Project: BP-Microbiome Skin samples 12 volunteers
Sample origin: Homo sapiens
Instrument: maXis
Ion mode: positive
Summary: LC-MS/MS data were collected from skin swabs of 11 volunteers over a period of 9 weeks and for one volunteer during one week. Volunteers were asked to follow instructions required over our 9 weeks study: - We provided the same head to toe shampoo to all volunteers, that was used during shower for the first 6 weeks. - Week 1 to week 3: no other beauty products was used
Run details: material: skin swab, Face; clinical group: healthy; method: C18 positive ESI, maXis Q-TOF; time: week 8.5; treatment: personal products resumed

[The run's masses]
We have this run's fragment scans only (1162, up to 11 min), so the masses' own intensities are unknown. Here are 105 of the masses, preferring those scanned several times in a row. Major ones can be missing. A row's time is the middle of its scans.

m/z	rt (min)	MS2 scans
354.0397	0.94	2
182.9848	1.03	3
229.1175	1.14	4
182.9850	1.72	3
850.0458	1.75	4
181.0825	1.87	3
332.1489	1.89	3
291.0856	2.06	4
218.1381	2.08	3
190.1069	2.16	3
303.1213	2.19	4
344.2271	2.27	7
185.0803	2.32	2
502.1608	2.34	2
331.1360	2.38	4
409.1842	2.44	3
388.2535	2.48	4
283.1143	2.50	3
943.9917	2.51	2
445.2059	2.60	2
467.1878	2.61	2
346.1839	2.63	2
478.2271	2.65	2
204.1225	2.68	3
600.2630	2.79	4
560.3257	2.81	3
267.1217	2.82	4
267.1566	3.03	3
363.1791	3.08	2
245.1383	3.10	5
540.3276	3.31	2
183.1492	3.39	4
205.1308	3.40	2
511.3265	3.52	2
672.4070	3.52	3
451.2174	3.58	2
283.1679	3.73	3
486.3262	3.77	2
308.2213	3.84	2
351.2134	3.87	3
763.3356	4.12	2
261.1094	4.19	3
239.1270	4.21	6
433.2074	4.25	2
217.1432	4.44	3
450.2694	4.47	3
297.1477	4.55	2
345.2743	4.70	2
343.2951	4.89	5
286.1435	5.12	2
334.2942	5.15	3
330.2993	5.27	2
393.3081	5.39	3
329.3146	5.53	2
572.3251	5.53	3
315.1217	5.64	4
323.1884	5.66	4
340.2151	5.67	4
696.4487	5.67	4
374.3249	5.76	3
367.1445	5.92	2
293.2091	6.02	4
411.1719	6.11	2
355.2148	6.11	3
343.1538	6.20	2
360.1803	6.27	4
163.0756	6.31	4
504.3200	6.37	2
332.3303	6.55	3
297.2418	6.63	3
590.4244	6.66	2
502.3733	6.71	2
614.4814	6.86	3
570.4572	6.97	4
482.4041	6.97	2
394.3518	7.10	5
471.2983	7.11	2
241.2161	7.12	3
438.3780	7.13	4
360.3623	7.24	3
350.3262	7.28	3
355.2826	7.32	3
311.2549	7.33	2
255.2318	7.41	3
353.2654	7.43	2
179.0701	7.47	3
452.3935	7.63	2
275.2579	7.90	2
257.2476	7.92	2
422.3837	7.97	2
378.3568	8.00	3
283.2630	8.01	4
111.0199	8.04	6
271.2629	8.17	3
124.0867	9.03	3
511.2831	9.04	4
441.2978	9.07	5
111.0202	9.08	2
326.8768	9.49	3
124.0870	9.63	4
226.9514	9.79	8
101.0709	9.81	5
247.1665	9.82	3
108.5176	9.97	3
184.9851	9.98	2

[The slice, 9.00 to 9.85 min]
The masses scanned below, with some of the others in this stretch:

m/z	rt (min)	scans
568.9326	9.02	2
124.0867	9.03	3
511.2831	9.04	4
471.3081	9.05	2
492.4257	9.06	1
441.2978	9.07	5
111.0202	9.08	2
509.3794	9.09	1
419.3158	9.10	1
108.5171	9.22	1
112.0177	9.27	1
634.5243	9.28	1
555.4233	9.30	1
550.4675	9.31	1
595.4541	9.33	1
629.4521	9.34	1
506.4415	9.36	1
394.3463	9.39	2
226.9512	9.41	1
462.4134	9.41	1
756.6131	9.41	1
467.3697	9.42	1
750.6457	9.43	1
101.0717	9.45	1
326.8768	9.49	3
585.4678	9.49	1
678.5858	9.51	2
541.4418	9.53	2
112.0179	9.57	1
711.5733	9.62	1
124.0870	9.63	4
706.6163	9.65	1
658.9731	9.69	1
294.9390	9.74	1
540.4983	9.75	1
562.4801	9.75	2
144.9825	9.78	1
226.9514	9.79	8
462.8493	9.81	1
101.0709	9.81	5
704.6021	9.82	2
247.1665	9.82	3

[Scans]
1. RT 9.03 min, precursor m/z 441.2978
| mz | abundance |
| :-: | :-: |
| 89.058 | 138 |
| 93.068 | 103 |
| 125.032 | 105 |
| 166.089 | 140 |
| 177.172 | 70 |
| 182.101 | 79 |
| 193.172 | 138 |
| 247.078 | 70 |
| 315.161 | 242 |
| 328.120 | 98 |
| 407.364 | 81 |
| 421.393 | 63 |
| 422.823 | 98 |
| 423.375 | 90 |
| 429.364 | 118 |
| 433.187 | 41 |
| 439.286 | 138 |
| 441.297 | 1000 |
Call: Ion formula probably C26H42NaO4+. Another ion of the same compound would help confirm this.

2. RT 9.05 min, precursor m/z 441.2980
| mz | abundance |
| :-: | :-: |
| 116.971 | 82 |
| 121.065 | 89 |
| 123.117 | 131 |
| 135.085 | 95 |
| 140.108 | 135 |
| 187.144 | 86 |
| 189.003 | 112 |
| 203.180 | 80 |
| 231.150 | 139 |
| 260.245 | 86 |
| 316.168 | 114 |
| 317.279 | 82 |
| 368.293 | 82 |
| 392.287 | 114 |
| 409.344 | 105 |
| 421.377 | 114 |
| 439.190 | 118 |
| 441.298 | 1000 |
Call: Ion formula probably C26H42NaO4+. Another ion of the same compound would help confirm this.

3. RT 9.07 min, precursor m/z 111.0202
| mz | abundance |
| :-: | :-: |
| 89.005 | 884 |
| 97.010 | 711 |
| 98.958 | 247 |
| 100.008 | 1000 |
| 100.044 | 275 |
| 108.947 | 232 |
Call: Ion formula probably C2H8O3P+. Much of the strong signal is not assigned to this ion.

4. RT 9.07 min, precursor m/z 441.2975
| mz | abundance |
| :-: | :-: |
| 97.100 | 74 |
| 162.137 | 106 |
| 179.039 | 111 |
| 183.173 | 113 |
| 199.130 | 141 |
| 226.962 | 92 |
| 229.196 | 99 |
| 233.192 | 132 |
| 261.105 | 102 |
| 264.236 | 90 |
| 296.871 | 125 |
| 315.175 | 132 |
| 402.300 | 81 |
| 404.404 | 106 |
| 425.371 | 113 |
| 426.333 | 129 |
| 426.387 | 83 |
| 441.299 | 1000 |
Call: Ion formula probably C26H42NaO4+. Another ion of the same compound would help confirm this.

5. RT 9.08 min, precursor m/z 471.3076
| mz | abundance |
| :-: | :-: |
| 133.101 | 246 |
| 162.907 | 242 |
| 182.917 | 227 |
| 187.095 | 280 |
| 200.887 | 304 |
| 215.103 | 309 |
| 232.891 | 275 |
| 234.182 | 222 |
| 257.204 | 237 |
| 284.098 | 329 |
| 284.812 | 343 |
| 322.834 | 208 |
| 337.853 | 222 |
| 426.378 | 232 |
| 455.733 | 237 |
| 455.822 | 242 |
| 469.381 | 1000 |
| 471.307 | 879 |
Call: Ion formula probably C27H44NaO5+. Another ion of the same compound would help confirm this. Much of the strong signal is not assigned to this ion.

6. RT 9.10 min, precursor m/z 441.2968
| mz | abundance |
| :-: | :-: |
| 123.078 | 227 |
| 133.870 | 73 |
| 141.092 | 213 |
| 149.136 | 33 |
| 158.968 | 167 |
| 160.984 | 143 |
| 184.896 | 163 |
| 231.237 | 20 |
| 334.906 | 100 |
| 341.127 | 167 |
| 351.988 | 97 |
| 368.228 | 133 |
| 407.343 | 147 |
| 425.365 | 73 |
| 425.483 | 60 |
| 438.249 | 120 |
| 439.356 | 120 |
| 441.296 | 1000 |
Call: Ion formula probably C26H42NaO4+. Another ion of the same compound would help confirm this.

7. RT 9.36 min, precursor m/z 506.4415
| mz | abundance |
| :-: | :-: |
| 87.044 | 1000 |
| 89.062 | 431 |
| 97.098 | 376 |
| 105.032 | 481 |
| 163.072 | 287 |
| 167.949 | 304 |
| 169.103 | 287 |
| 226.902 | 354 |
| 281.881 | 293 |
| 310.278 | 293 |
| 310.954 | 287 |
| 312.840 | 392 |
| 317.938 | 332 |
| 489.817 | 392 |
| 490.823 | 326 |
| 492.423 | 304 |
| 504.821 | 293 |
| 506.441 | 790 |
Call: By mass alone: 87.044 C4H7O2+.

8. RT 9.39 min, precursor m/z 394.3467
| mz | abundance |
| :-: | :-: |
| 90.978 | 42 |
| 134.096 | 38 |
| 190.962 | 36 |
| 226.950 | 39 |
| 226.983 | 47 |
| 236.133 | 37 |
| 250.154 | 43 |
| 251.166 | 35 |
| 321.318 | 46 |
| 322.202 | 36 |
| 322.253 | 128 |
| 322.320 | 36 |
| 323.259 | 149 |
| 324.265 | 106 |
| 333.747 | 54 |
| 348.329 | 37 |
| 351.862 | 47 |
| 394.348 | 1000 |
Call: [M+H]+ of C28H43N; a weak lead is DODPA, CC(C)(C)CC(C)(C)c1ccc(Nc2ccc(C(C)(C)CC(C)(C)C)cc2)cc1 or something close to it.

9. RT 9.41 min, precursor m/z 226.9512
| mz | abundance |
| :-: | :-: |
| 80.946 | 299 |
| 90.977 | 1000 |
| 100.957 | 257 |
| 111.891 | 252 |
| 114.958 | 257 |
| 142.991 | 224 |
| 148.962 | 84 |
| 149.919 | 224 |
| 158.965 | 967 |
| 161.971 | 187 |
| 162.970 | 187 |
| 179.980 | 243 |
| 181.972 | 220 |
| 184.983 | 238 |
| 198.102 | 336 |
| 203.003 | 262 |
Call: Reads as salt cluster ion. This scan alone may not settle the call. Estimated probability 0.95.

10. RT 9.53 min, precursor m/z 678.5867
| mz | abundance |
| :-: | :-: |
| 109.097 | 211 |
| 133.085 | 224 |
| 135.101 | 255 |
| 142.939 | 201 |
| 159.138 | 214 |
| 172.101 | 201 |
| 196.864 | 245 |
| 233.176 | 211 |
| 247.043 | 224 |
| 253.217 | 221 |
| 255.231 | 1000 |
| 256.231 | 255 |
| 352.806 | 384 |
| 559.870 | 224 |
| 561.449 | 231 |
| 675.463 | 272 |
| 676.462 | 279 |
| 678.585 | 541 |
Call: By mass alone: 135.101 C6H15O3+.

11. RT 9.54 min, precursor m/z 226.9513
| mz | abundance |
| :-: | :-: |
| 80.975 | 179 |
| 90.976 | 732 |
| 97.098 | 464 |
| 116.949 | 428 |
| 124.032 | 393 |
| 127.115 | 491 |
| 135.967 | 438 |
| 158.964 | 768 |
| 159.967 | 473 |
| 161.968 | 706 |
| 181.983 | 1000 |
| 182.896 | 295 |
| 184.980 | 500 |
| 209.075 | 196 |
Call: Reads as salt cluster ion. This scan alone may not settle the call. Estimated probability 0.78.

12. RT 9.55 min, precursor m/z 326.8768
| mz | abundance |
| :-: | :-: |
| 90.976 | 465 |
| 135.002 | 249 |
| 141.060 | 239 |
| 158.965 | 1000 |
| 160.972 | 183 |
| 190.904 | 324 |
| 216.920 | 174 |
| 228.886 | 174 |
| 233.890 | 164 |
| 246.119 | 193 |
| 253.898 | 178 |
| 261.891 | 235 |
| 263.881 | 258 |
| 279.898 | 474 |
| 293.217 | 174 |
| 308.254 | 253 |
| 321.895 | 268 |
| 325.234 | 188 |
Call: Reads as inorganic or metal-containing ion. This scan alone may not settle the call. Estimated probability 0.77.

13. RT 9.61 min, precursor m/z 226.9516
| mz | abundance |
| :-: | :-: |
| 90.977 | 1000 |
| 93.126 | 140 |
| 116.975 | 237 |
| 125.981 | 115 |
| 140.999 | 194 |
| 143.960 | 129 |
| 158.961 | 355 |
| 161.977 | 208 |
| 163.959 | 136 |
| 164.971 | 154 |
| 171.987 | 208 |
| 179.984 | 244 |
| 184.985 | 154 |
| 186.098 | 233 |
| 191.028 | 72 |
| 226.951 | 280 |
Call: Reads as salt cluster ion. This scan alone may not settle the call. Estimated probability 0.78.

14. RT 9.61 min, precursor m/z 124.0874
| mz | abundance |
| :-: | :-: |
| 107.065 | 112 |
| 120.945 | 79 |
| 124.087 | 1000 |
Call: Composition C6H10N3+; not identified further. This scan alone may not settle the call.

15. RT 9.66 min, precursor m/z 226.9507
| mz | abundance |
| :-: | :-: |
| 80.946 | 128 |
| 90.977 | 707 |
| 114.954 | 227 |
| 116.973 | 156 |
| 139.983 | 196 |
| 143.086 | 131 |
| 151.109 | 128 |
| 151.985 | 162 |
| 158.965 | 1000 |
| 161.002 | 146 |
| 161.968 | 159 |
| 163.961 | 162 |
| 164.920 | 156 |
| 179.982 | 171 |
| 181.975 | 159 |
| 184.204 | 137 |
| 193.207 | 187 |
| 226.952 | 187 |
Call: Reads as salt cluster ion. This scan alone may not settle the call. Estimated probability 0.95.

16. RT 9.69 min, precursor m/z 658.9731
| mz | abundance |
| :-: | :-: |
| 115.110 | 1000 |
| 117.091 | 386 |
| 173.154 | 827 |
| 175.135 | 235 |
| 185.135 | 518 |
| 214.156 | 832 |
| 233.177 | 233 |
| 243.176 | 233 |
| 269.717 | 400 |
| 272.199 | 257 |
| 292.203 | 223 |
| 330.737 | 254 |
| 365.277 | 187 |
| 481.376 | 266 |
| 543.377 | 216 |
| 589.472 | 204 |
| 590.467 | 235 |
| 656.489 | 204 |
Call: No confident match or formula.

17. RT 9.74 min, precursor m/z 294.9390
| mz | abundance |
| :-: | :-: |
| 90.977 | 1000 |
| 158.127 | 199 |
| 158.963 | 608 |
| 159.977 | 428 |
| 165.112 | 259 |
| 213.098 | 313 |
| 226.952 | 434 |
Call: Reads as salt cluster ion. Estimated probability 0.97.

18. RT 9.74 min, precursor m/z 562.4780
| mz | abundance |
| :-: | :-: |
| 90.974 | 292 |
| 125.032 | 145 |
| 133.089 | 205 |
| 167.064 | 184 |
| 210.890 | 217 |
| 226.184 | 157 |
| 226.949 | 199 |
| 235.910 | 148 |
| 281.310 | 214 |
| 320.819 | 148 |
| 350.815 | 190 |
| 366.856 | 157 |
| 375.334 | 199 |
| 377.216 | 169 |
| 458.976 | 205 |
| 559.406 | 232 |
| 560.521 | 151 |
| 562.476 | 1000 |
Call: Composition C33H65NNaO4+; not identified further. Another ion of the same compound would help confirm this. Much of the strong signal is not assigned to this ion.

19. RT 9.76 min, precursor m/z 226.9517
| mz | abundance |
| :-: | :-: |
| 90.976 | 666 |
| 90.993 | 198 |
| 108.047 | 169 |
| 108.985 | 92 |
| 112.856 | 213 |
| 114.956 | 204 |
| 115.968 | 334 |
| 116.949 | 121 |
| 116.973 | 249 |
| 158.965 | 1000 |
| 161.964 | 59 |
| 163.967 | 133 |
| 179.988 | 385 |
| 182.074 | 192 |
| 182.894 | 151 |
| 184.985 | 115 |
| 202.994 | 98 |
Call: Reads as salt cluster ion. This scan alone may not settle the call. Estimated probability 0.95.

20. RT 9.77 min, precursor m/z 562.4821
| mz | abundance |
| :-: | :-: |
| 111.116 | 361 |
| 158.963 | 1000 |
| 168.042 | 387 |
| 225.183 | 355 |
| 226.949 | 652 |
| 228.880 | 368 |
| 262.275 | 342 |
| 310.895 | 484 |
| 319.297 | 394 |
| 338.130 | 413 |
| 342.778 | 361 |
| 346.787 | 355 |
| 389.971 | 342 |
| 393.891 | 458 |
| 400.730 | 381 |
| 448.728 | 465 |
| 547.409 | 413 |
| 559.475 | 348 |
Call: Composition C33H65NNaO4+; not identified further. Another ion of the same compound would help confirm this. Much of the strong signal is not assigned to this ion.

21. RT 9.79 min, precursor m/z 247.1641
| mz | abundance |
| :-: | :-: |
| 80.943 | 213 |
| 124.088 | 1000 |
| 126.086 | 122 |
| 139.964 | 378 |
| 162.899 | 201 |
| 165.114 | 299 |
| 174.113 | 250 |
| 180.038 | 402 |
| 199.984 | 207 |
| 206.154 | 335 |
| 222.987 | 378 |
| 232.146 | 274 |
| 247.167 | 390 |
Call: Ion formula probably C12H19N6+. This scan alone may not settle the call.

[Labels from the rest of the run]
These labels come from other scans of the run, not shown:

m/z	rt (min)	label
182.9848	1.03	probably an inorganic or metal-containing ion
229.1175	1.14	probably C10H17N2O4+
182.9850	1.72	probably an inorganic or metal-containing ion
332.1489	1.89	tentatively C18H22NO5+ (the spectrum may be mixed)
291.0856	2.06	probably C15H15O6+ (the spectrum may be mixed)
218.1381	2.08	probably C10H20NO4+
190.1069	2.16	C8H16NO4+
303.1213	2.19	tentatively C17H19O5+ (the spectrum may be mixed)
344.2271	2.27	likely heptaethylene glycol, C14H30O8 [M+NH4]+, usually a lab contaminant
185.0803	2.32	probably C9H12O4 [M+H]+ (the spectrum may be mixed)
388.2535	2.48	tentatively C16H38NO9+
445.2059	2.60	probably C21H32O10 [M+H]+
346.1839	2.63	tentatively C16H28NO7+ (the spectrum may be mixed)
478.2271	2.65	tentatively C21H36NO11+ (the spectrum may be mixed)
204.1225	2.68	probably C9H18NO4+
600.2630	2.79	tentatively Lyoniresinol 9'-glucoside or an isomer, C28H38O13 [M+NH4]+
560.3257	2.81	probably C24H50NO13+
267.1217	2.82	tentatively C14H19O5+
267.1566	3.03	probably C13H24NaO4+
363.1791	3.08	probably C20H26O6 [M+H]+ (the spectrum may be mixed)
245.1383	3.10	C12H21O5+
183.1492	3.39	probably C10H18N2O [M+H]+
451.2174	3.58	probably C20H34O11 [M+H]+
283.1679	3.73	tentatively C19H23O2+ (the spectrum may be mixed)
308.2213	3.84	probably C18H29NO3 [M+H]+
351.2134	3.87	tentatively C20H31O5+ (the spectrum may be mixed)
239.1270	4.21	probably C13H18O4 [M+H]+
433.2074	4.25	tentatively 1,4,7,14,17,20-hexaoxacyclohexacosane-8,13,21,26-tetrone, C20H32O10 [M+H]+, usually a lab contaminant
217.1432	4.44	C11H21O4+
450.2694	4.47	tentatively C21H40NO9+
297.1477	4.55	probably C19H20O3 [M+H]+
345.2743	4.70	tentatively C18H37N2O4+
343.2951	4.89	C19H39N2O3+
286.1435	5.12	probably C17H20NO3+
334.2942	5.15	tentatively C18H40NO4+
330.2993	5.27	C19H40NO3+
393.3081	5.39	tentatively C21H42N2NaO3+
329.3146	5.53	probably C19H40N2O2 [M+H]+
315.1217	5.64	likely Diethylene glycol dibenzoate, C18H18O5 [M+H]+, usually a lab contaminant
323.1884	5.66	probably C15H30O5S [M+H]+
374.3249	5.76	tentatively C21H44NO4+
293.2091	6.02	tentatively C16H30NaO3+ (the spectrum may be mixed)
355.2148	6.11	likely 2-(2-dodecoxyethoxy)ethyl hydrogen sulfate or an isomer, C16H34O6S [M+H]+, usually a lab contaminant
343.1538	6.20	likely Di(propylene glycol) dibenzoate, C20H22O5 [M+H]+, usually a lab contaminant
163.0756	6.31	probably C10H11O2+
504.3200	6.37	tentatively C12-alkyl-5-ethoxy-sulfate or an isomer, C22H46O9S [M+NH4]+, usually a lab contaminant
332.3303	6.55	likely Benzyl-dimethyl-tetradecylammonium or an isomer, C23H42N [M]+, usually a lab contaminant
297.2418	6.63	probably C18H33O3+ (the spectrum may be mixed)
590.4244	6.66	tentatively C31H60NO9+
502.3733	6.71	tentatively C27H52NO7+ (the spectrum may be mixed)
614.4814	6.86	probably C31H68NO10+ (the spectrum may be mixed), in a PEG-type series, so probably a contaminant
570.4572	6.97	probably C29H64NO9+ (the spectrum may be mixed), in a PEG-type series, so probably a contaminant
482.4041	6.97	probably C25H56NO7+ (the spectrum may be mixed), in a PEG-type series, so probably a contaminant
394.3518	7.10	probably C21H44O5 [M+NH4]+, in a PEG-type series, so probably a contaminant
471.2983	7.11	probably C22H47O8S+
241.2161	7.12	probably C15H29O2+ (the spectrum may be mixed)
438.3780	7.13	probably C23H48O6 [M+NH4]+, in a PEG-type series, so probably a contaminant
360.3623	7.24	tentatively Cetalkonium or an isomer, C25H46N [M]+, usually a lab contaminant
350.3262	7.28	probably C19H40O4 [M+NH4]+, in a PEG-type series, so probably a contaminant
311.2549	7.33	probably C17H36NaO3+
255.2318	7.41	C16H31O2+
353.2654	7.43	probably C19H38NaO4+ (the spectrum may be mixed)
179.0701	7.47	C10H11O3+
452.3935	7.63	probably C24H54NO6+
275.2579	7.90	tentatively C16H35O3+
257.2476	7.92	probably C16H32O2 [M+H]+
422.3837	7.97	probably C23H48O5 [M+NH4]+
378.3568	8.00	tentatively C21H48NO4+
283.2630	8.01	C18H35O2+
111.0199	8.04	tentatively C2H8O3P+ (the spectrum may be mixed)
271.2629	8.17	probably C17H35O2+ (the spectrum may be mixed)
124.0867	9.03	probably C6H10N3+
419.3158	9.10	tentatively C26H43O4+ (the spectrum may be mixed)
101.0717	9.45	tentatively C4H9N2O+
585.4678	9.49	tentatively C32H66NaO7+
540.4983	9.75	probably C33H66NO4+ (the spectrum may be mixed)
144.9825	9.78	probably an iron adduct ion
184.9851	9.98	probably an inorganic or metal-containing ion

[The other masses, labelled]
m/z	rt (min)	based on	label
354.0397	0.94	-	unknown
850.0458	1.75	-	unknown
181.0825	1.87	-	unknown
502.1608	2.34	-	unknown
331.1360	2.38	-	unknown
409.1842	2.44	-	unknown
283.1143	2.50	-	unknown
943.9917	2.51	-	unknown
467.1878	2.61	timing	probably [M+Na]+ of the molecule that gives 445.2059 (C21H32O10)
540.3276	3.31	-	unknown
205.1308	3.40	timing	probably [M+Na]+ of the molecule that gives 183.1492 (C10H18N2O)
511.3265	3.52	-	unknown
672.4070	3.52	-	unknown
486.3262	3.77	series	probably an ethoxylated polymer, one of a series 44.026 Da apart in neutral mass
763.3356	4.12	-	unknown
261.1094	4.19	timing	probably [M+Na]+ of the molecule that gives 239.1270 (C13H18O4)
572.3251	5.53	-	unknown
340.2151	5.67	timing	probably [M+NH4]+ of the molecule that gives 323.1884 (C15H30O5S)
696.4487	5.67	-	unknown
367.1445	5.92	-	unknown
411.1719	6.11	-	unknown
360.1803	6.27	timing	probably [M+NH4]+ of the molecule that gives 343.1538 (likely Di(propylene glycol) dibenzoate), usually a lab contaminant
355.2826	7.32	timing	probably [M+Na]+ of the molecule that gives 350.3262 (C19H40O4), in a PEG-type series, so probably a contaminant
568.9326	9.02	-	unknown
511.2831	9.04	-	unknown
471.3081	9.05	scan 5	tentatively C27H44NaO5+ (the spectrum may be mixed)
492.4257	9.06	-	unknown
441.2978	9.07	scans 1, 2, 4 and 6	tentatively C26H42NaO4+
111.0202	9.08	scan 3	tentatively C2H8O3P+ (the spectrum may be mixed)
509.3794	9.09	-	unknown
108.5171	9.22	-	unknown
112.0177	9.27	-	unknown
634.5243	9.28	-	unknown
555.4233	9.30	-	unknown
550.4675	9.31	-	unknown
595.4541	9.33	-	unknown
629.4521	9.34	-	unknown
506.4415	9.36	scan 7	unknown
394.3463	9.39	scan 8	tentatively DODPA or an isomer, C28H43N [M+H]+, usually a lab contaminant
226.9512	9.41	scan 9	probably a salt cluster ion
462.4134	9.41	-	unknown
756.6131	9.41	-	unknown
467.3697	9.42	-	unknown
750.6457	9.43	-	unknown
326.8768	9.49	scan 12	probably an inorganic or metal-containing ion
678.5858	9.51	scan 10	unknown
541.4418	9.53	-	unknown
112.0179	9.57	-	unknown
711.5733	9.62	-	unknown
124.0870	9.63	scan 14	probably C6H10N3+
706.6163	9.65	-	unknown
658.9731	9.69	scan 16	unknown
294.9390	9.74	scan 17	probably a salt cluster ion
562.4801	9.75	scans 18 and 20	probably C33H65NNaO4+ (the spectrum may be mixed)
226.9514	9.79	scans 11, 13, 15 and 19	probably a salt cluster ion
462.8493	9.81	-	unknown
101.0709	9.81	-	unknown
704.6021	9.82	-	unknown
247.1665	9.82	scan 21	tentatively C12H19N6+
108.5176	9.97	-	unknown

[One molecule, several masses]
- At 2.60 min, 2 masses probably come from one molecule, C21H32O10: 445.2059 [M+H]+ and 467.1878 [M+Na]+.
- At 3.39 min, 2 masses probably come from one molecule, C10H18N2O: 183.1492 [M+H]+ and 205.1308 [M+Na]+.
- At 4.21 min, 2 masses probably come from one molecule, C13H18O4: 239.1270 [M+H]+ and 261.1094 [M+Na]+.
- At 5.66 min, 2 masses probably come from one molecule, C15H30O5S: 323.1884 [M+H]+ and 340.2151 [M+NH4]+.
- At 6.20 min, 2 masses probably come from one molecule, likely Di(propylene glycol) dibenzoate (C20H22O5), usually a lab contaminant: 343.1538 [M+H]+ and 360.1803 [M+NH4]+.
- At 7.28 min, 2 masses probably come from one molecule, C19H40O4, in a PEG-type series, so probably a contaminant: 350.3262 [M+NH4]+ and 355.2826 [M+Na]+.